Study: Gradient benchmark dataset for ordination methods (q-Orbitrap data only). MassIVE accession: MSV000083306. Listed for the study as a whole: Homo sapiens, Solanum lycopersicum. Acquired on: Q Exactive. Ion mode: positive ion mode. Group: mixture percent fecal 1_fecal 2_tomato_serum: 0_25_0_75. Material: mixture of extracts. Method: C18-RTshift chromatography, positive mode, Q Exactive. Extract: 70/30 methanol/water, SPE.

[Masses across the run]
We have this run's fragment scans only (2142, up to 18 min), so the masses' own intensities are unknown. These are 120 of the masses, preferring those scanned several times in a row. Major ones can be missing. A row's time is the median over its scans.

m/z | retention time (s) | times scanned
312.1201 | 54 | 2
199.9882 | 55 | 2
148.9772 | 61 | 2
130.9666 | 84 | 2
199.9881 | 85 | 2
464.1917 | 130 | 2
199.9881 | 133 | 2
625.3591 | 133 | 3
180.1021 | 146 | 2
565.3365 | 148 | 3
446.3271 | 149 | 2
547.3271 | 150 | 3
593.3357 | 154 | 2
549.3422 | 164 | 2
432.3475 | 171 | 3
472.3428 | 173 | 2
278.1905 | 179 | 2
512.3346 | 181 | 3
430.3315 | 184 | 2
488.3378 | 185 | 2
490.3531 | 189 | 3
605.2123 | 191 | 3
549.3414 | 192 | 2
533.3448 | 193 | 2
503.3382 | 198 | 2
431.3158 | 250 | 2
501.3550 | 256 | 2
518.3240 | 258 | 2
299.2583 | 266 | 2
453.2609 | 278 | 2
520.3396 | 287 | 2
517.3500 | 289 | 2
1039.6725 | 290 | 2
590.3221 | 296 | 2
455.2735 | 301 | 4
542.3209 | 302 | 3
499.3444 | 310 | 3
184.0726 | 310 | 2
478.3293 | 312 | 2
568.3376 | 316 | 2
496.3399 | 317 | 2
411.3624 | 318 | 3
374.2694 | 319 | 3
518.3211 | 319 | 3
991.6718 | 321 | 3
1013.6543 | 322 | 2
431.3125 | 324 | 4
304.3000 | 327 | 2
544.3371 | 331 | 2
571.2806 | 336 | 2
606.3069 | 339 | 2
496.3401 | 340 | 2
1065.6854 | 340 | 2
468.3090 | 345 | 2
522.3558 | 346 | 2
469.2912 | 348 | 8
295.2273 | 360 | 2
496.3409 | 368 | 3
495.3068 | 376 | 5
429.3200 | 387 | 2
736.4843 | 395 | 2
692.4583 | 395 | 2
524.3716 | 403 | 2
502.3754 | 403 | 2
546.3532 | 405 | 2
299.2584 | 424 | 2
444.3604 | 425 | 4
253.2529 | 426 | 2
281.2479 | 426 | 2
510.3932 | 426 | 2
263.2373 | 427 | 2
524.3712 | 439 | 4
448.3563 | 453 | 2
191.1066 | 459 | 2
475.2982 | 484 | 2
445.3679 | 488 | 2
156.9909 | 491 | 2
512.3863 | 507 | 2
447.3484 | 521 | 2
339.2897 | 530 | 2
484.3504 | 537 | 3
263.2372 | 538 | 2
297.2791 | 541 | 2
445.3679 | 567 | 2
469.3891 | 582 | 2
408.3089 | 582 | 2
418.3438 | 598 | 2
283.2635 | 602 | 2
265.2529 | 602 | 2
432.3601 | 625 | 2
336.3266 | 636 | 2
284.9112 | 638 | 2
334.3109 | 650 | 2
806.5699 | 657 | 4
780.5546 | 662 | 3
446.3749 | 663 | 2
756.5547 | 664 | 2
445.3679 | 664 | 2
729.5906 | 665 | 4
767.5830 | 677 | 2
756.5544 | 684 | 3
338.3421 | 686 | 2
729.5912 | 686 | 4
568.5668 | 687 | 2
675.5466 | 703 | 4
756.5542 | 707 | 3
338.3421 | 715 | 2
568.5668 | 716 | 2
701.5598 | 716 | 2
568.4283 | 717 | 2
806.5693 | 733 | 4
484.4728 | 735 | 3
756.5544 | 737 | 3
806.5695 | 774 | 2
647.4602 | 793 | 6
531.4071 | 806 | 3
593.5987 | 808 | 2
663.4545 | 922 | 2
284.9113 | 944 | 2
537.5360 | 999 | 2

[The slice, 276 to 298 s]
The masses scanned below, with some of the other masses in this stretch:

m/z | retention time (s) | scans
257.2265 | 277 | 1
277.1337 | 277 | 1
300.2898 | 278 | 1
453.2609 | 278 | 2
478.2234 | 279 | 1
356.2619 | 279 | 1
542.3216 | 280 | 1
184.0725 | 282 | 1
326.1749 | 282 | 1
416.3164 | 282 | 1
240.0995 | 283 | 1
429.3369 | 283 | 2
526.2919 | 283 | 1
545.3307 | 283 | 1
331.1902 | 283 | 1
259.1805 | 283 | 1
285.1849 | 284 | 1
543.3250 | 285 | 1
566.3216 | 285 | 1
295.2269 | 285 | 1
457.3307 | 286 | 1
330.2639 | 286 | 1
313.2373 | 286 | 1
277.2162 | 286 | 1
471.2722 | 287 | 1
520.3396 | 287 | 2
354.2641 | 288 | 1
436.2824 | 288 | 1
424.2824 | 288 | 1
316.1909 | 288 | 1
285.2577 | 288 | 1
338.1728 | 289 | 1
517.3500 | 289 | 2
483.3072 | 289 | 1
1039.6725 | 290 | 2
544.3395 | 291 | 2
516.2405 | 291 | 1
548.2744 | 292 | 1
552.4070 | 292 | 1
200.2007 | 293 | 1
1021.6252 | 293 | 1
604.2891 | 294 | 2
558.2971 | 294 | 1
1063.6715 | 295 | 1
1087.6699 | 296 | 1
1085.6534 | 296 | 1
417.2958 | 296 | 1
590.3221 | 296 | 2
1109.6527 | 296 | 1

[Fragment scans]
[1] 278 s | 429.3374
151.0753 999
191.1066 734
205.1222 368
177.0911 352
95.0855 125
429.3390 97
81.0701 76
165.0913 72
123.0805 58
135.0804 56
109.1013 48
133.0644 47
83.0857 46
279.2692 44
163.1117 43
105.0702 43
The ion is C28H45O3+. (p = 0.99). Likely class: Prenol lipids.
Assigned peaks:
m/z 81.0701 C6H9+
m/z 83.0857 C6H11+
m/z 95.0855 C7H11+
m/z 105.0702 C8H9+
m/z 109.1013 C8H13+
m/z 123.0805 C8H11O+
m/z 133.0644 C9H9O+
m/z 135.0804 C9H11O+
m/z 151.0753 C9H11O2+
m/z 163.1117 C11H15O+
m/z 165.0913 C10H13O2+
m/z 177.0911 C11H13O2+
m/z 191.1066 C12H15O2+
m/z 205.1222 C13H17O2+
m/z 279.2692 C19H35O+
m/z 429.3390 C28H45O3+ precursor

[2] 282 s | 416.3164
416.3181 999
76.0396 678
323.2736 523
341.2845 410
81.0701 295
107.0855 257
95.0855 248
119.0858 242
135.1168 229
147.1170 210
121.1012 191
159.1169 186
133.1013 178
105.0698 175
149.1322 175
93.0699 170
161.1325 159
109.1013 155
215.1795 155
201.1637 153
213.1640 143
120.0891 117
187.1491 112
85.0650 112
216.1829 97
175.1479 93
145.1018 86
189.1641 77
Glycolithocholic acid, C26H43NO4, [M+H-H2O]+, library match (level 2). SMILES CC(CCC(=O)NCC(=O)O)C1CCC2C3CCC4CC(O)CCC4(C)C3CCC12C.
Assigned peaks:
m/z 76.0396 C2H6NO2+
m/z 81.0701 C6H9+
m/z 85.0650 C5H9O+
m/z 93.0699 C7H9+
m/z 95.0855 C7H11+
m/z 105.0698 C8H9+
m/z 107.0855 C8H11+
m/z 109.1013 C8H13+
m/z 119.0858 C9H11+
m/z 121.1012 C9H13+
m/z 133.1013 C10H13+
m/z 135.1168 C10H15+
m/z 145.1018 C11H13+
m/z 147.1170 C11H15+
m/z 149.1322 C11H17+
m/z 159.1169 C12H15+
m/z 161.1325 C12H17+
m/z 187.1491 C14H19+
m/z 213.1640 C16H21+
m/z 215.1795 C16H23+
m/z 323.2736 C24H35+ (loss of C2H7NO3)
m/z 341.2845 C24H37O+ (loss of C2H5NO2)
m/z 416.3181 C26H42NO3+ precursor

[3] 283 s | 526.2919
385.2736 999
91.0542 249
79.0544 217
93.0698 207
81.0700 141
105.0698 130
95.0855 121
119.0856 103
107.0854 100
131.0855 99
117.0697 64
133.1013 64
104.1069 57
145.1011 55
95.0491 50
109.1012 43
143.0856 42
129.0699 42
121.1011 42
Level 3: LPE 22:6 | C27H44NO7P | [M+H]+. Double-bond position and branching are not determined.
Assigned peaks:
m/z 79.0544 C6H7+
m/z 81.0700 C6H9+
m/z 91.0542 C7H7+
m/z 93.0698 C7H9+
m/z 95.0491 C6H7O+
m/z 95.0855 C7H11+
m/z 105.0698 C8H9+
m/z 107.0854 C8H11+
m/z 109.1012 C8H13+
m/z 117.0697 C9H9+
m/z 119.0856 C9H11+
m/z 121.1011 C9H13+
m/z 129.0699 C10H9+
m/z 131.0855 C10H11+
m/z 133.1013 C10H13+
m/z 143.0856 C11H11+
m/z 145.1011 C11H13+
m/z 385.2736 C25H37O3+

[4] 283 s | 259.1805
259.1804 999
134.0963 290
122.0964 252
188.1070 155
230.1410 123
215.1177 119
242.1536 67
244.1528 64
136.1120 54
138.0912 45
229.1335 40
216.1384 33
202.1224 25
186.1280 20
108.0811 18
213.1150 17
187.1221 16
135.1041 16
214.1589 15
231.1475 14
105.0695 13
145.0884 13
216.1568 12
The ion is C16H23N2O+. (p = 0.95).
Assigned peaks:
m/z 105.0695 C8H9+
m/z 108.0811 C7H10N+
m/z 122.0964 C8H12N+
m/z 134.0963 C9H12N+
m/z 136.1120 C9H14N+
m/z 138.0912 C8H12NO+
m/z 186.1280 C13H16N+ (loss of C3H7NO)
m/z 187.1221 C12H15N2+ (loss of C4H8O)
m/z 188.1070 C12H14NO+ (loss of C4H9N)
m/z 202.1224 C13H16NO+ (loss of C3H7N)
m/z 214.1589 C15H20N+ (loss of CH3NO)
m/z 215.1177 C13H15N2O+ (loss of C3H8)
m/z 216.1384 C14H18NO+ (loss of C2H5N)
m/z 229.1335 C14H17N2O+ (loss of C2H6)
m/z 230.1410 C14H18N2O+•
m/z 242.1536 C16H20NO+ (loss of NH3)
m/z 259.1804 C16H23N2O+ precursor

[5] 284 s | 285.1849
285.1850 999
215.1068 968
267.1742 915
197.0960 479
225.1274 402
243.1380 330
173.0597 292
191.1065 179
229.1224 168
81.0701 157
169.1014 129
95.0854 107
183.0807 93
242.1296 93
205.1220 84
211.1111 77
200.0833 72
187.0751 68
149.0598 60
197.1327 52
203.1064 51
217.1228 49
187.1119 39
The ion is C19H25O2+. May be an in-source fragment. (p = 0.99).
Assigned peaks:
m/z 81.0701 C6H9+
m/z 95.0854 C7H11+
m/z 149.0598 C9H9O2+
m/z 169.1014 C13H13+
m/z 173.0597 C11H9O2+
m/z 183.0807 C13H11O+
m/z 187.0751 C12H11O2+ (loss of C7H14)
m/z 187.1119 C13H15O+ (loss of C6H10O)
m/z 191.1065 C12H15O2+ (loss of C7H10)
m/z 197.0960 C14H13O+ (loss of C5H12O)
m/z 197.1327 C15H17+ (loss of C4H8O2)
m/z 203.1064 C13H15O2+ (loss of C6H10)
m/z 205.1220 C13H17O2+ (loss of C6H8)
m/z 211.1111 C15H15O+ (loss of C4H10O)
m/z 215.1068 C14H15O2+ (loss of C5H10)
m/z 217.1228 C14H17O2+ (loss of C5H8)
m/z 225.1274 C16H17O+ (loss of C3H8O)
m/z 229.1224 C15H17O2+ (loss of C4H8)
m/z 243.1380 C16H19O2+ (loss of C3H6)
m/z 267.1742 C19H23O+ (loss of H2O)
m/z 285.1850 C19H25O2+ precursor

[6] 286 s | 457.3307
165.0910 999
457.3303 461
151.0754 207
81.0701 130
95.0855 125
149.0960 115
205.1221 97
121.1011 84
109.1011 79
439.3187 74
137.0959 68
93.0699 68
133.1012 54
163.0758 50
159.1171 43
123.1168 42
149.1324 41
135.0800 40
The ion is C29H45O4+. (p = 1.00).
Assigned peaks:
m/z 81.0701 C6H9+
m/z 93.0699 C7H9+
m/z 95.0855 C7H11+
m/z 109.1011 C8H13+
m/z 121.1011 C9H13+
m/z 123.1168 C9H15+
m/z 133.1012 C10H13+
m/z 135.0800 C9H11O+
m/z 137.0959 C9H13O+
m/z 149.0960 C10H13O+
m/z 149.1324 C11H17+
m/z 151.0754 C9H11O2+
m/z 159.1171 C12H15+
m/z 163.0758 C10H11O2+
m/z 165.0910 C10H13O2+
m/z 205.1221 C13H17O2+
m/z 457.3303 C29H45O4+ precursor

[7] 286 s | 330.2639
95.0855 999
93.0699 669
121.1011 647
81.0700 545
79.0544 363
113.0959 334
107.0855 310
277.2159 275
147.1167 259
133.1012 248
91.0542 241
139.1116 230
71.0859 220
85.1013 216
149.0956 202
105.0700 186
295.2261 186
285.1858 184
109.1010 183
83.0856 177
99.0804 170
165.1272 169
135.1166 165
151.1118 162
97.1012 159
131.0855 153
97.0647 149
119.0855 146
Tentatively CCCCCC1OC1CC1OC1CCCCCCCC(=O)O or a related isomer (C18H32O4, [M+NH4]+). (p = 0.52).
Assigned peaks:
m/z 71.0859 C5H11+
m/z 79.0544 C6H7+
m/z 81.0700 C6H9+
m/z 83.0856 C6H11+
m/z 85.1013 C6H13+
m/z 91.0542 C7H7+
m/z 93.0699 C7H9+
m/z 95.0855 C7H11+
m/z 97.0647 C6H9O+
m/z 97.1012 C7H13+
m/z 99.0804 C6H11O+
m/z 105.0700 C8H9+
m/z 107.0855 C8H11+
m/z 109.1010 C8H13+
m/z 113.0959 C7H13O+
m/z 119.0855 C9H11+
m/z 121.1011 C9H13+
m/z 131.0855 C10H11+
m/z 133.1012 C10H13+
m/z 135.1166 C10H15+
m/z 139.1116 C9H15O+
m/z 147.1167 C11H15+
m/z 149.0956 C10H13O+
m/z 151.1118 C10H15O+
m/z 165.1272 C11H17O+
m/z 277.2159 C18H29O2+ (loss of 2 H2O + NH3)
m/z 295.2261 C18H31O3+ (loss of H2O + NH3)
Chance of each structure for C18H32O4 [M+NH4]+:
CCCCCC1OC1CC1OC1CCCCCCCC(=O)O 35%
not listed 65%

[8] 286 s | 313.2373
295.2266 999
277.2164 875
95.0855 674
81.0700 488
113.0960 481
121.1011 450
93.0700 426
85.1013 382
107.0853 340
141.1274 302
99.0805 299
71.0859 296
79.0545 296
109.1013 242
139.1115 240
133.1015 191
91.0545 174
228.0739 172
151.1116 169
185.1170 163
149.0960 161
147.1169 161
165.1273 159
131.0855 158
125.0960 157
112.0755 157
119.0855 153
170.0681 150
Elutes with scan 7, and the two masses fit one molecule, C18H32O4, as [M+NH4]+ there and [M+H]+ here. So this ion is probably C18H33O4+.
Assigned peaks:
m/z 71.0859 C5H11+
m/z 79.0545 C6H7+
m/z 81.0700 C6H9+
m/z 85.1013 C6H13+
m/z 91.0545 C7H7+
m/z 93.0700 C7H9+
m/z 95.0855 C7H11+
m/z 99.0805 C6H11O+
m/z 107.0853 C8H11+
m/z 109.1013 C8H13+
m/z 113.0960 C7H13O+
m/z 119.0855 C9H11+
m/z 121.1011 C9H13+
m/z 125.0960 C8H13O+
m/z 131.0855 C10H11+
m/z 133.1015 C10H13+
m/z 139.1115 C9H15O+
m/z 141.1274 C9H17O+
m/z 147.1169 C11H15+
m/z 149.0960 C10H13O+
m/z 151.1116 C10H15O+
m/z 165.1273 C11H17O+
m/z 185.1170 C10H17O3+
m/z 277.2164 C18H29O2+ (loss of 2 H2O)
m/z 295.2266 C18H31O3+ (loss of H2O)

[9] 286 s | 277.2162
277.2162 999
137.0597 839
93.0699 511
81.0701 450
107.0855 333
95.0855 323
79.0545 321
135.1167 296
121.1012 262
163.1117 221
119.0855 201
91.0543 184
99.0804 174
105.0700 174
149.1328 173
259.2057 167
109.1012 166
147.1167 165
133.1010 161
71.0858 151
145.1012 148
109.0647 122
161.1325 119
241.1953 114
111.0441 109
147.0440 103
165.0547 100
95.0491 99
Elutes with scan 7, and the two masses fit one molecule, C18H32O4, as [M+NH4]+ there and [M+H-2H2O]+ here. The ion is then C18H29O2+.
Assigned peaks:
m/z 71.0858 C5H11+
m/z 79.0545 C6H7+
m/z 81.0701 C6H9+
m/z 91.0543 C7H7+
m/z 93.0699 C7H9+
m/z 95.0491 C6H7O+
m/z 95.0855 C7H11+
m/z 99.0804 C6H11O+
m/z 105.0700 C8H9+
m/z 107.0855 C8H11+
m/z 109.0647 C7H9O+
m/z 109.1012 C8H13+
m/z 111.0441 C6H7O2+
m/z 119.0855 C9H11+
m/z 121.1012 C9H13+
m/z 133.1010 C10H13+
m/z 135.1167 C10H15+
m/z 137.0597 C8H9O2+
m/z 145.1012 C11H13+
m/z 147.1167 C11H15+
m/z 149.1328 C11H17+
m/z 161.1325 C12H17+
m/z 163.1117 C11H15O+
m/z 241.1953 C18H25+ (loss of 2 H2O)
m/z 259.2057 C18H27O+ (loss of H2O)
m/z 277.2162 C18H29O2+ precursor

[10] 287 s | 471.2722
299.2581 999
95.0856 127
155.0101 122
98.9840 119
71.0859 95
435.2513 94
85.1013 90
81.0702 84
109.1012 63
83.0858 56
[M+H]+ of LPG 15:0, C21H43O9P. (p = 0.91).
Assigned peaks:
m/z 71.0859 C5H11+
m/z 81.0702 C6H9+
m/z 83.0858 C6H11+
m/z 85.1013 C6H13+
m/z 95.0856 C7H11+
m/z 98.9840 H4O4P+
m/z 109.1012 C8H13+
m/z 155.0101 C3H8O5P+
m/z 299.2581 C18H35O3+
m/z 435.2513 C21H40O7P+ (loss of 2 H2O)

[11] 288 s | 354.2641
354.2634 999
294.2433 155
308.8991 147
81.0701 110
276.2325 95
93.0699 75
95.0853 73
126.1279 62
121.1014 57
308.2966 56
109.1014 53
The ion is C20H36NO4+. (p = 0.98).
Assigned peaks:
m/z 81.0701 C6H9+
m/z 93.0699 C7H9+
m/z 95.0853 C7H11+
m/z 109.1014 C8H13+
m/z 121.1014 C9H13+
m/z 126.1279 C8H16N+
m/z 276.2325 C18H30NO+ (loss of C2H6O3)
m/z 294.2433 C18H32NO2+ (loss of C2H4O2)
m/z 354.2634 C20H36NO4+ precursor
Chance of each structure for C20H35NO4 [M+H]+:
CC1C(O)CCC2CC(CCCCCCCC(O)CC(=O)O)C=CN21 7%
CC(=O)OC1CC2C(CCCCCCCC(=O)O)CCCC2NC1C (in silico) 6%
not listed 87%

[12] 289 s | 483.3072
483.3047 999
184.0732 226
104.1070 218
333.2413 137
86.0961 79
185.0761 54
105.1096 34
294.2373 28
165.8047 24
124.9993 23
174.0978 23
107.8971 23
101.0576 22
Low-mass fragments fit 104.1070 C5H14NO+, 86.0961 C5H12N+. No formula scored well. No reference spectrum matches.

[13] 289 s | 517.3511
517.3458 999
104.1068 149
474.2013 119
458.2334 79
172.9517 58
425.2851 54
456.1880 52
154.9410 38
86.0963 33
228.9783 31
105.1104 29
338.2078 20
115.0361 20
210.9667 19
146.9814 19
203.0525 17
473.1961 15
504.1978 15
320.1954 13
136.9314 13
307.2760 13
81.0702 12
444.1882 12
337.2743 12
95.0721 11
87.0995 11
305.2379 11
Low-mass fragments fit 104.1068 C5H14NO+, 86.0963 C5H12N+, 81.0702 C6H9+. No formula scored well. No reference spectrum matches.

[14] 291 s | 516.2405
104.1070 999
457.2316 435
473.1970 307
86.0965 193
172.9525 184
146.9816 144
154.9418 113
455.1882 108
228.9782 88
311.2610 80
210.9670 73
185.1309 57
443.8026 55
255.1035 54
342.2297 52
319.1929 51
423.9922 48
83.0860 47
Low-mass fragments fit 104.1070 C5H14NO+, 86.0965 C5H12N+. No formula scored well. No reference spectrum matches.

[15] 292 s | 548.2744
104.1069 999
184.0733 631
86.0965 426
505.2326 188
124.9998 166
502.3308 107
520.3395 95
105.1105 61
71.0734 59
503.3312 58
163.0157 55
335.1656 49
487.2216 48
A weak lead: LPE 22:6, C27H44NO7P, [M+Na]+. (p = 0.55).
Assigned peaks:
m/z 86.0965 C5H12N+
m/z 104.1069 C5H14NO+
m/z 487.2216 C25H37NaO6P+ (loss of C2H7NO)
m/z 505.2326 C25H39NaO7P+ (loss of C2H5N)

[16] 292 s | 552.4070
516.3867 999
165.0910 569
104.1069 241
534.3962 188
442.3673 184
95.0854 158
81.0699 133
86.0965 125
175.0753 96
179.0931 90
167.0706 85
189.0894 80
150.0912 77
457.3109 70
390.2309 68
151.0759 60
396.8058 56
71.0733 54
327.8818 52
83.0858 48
Precursor loses H2O to 534.3962, 2 H2O to 516.3867. Low-mass fragments fit 167.0706 C9H11O3+, 151.0759 C9H11O2+, 150.0912 C9H12NO+, 104.1069 C5H14NO+, 95.0854 C7H11+, 86.0965 C5H12N+, 81.0699 C6H9+. No formula scored well. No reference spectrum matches.

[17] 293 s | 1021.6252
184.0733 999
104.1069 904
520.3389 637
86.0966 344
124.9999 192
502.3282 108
Low-mass fragments fit 104.1069 C5H14NO+, 86.0966 C5H12N+. No formula scored well. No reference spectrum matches.

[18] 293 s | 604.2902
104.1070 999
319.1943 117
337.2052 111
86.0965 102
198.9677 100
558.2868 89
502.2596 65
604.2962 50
Low-mass fragments fit 104.1070 C5H14NO+, 86.0965 C5H12N+. No formula scored well. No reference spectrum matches.

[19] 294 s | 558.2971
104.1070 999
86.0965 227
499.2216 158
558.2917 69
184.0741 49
A weak lead: LPC 18:2, C26H50NO7P, [M+K]+. (p = 0.58).
Assigned peaks:
m/z 86.0965 C5H12N+
m/z 104.1070 C5H14NO+
m/z 499.2216 C23H41KO7P+ (loss of C3H9N)
m/z 558.2917 C26H50KNO7P+ precursor

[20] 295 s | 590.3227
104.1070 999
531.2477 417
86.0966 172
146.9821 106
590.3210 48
Likely the lipid LPC 22:6 (C30H50NO7P, [M+Na]+). (p = 0.87).
Assigned peaks:
m/z 86.0966 C5H12N+
m/z 104.1070 C5H14NO+
m/z 146.9821 C2H5NaO4P+
m/z 531.2477 C27H41NaO7P+ (loss of C3H9N)
m/z 590.3210 C30H50NNaO7P+ precursor

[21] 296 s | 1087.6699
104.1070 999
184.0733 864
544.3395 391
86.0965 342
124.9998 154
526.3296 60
Ion formula probably C56H101N2O14P2+. (p = 0.59).
Assigned peaks:
m/z 86.0965 C5H12N+
m/z 104.1070 C5H14NO+
m/z 124.9998 C2H6O4P+
m/z 184.0733 C5H15NO4P+

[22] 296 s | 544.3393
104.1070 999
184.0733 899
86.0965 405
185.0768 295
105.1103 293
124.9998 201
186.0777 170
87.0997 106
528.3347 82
Lipid: LPC 20:4 (C28H50NO7P, [M+H]+).
Assigned peaks:
m/z 86.0965 C5H12N+
m/z 104.1070 C5H14NO+
m/z 124.9998 C2H6O4P+
m/z 184.0733 C5H15NO4P+

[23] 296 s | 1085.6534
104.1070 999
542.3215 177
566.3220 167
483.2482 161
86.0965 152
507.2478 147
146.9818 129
Ion formula probably C54H100N2NaO14P2+. (p = 0.64).
Assigned peaks:
m/z 86.0965 C5H12N+
m/z 104.1070 C5H14NO+
m/z 146.9818 C2H5NaO4P+

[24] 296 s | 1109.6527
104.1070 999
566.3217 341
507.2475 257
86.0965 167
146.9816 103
Ion formula probably C56H100N2NaO14P2+. (p = 0.88). Likely class: Glycerophospholipids.
Assigned peaks:
m/z 86.0965 C5H12N+
m/z 104.1070 C5H14NO+
m/z 146.9816 C2H5NaO4P+

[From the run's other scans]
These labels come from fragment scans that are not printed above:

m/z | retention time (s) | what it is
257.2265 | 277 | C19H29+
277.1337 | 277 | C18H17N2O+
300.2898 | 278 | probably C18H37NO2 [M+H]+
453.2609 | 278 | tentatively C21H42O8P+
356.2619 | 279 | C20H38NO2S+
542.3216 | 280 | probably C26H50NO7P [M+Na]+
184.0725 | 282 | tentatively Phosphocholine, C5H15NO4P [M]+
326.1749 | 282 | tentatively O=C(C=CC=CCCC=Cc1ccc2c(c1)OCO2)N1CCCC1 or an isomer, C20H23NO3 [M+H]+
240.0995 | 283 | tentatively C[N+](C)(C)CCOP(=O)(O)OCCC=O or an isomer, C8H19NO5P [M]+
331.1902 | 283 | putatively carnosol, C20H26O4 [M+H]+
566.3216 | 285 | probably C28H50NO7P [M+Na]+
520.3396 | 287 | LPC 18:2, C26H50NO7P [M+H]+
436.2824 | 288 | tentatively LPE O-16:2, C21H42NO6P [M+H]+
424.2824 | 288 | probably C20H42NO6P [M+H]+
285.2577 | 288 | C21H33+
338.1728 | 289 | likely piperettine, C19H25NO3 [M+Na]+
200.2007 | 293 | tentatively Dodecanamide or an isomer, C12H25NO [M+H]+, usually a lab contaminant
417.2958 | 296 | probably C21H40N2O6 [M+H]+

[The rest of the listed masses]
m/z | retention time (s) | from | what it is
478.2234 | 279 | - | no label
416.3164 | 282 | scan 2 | putatively Glycolithocholic acid, C26H43NO4 [M+H-H2O]+
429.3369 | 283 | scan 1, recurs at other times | C28H45O3+ (perhaps background, or a peak's tail)
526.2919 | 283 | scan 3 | LPE 22:6, C27H44NO7P [M+H]+
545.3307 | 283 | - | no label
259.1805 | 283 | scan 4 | C16H23N2O+
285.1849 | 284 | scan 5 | C19H25O2+
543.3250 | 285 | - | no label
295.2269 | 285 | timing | probably [M+H-H2O]+ of the molecule that gives 330.2639 (tentatively CCCCCC1OC1CC1OC1CCCCCCCC(=O)O or an isomer)
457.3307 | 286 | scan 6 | C29H45O4+
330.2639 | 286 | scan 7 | tentatively CCCCCC1OC1CC1OC1CCCCCCCC(=O)O or an isomer, C18H32O4 [M+NH4]+
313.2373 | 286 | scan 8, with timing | probably [M+H]+ of the molecule that gives 330.2639 (tentatively CCCCCC1OC1CC1OC1CCCCCCCC(=O)O or an isomer)
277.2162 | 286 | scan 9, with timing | probably [M+H-2H2O]+ of the molecule that gives 330.2639 (tentatively CCCCCC1OC1CC1OC1CCCCCCCC(=O)O or an isomer)
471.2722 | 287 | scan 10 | LPG 15:0, C21H43O9P [M+H]+
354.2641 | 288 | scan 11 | C20H36NO4+
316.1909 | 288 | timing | probably [M+H]+ of the molecule that gives 338.1728 (likely piperettine)
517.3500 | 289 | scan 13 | no label
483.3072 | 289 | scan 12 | no label
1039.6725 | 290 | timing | probably [2M+H]+ of the molecule that gives 520.3396 (LPC 18:2)
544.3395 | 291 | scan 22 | LPC 20:4, C28H50NO7P [M+H]+
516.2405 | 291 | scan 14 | no label
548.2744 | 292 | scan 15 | tentatively LPE 22:6, C27H44NO7P [M+Na]+
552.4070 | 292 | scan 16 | no label
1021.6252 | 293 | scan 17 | no label
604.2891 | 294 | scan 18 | no label
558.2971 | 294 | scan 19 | tentatively LPC 18:2, C26H50NO7P [M+K]+
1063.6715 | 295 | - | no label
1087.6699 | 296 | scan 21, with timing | probably [2M+H]+ of the molecule that gives 544.3395 (LPC 20:4)
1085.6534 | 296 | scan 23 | tentatively C54H100N2NaO14P2+
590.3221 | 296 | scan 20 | likely LPC 22:6, C30H50NO7P [M+Na]+
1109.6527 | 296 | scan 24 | tentatively C56H100N2NaO14P2+

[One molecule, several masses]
- At 286 s, 4 masses probably come from one molecule, tentatively CCCCCC1OC1CC1OC1CCCCCCCC(=O)O or an isomer (C18H32O4): 330.2639 [M+NH4]+, 313.2373 [M+H]+, 295.2269 [M+H-H2O]+ and 277.2162 [M+H-2H2O]+.
- At 287 s, 2 masses probably come from one molecule, LPC 18:2 (C26H50NO7P): 520.3396 [M+H]+ and 1039.6725 [2M+H]+.
- At 289 s, 2 masses probably come from one molecule, likely piperettine (C19H25NO3): 338.1728 [M+Na]+ and 316.1909 [M+H]+.
- At 291 s, 2 masses probably come from one molecule, LPC 20:4 (C28H50NO7P): 544.3395 [M+H]+ and 1087.6699 [2M+H]+.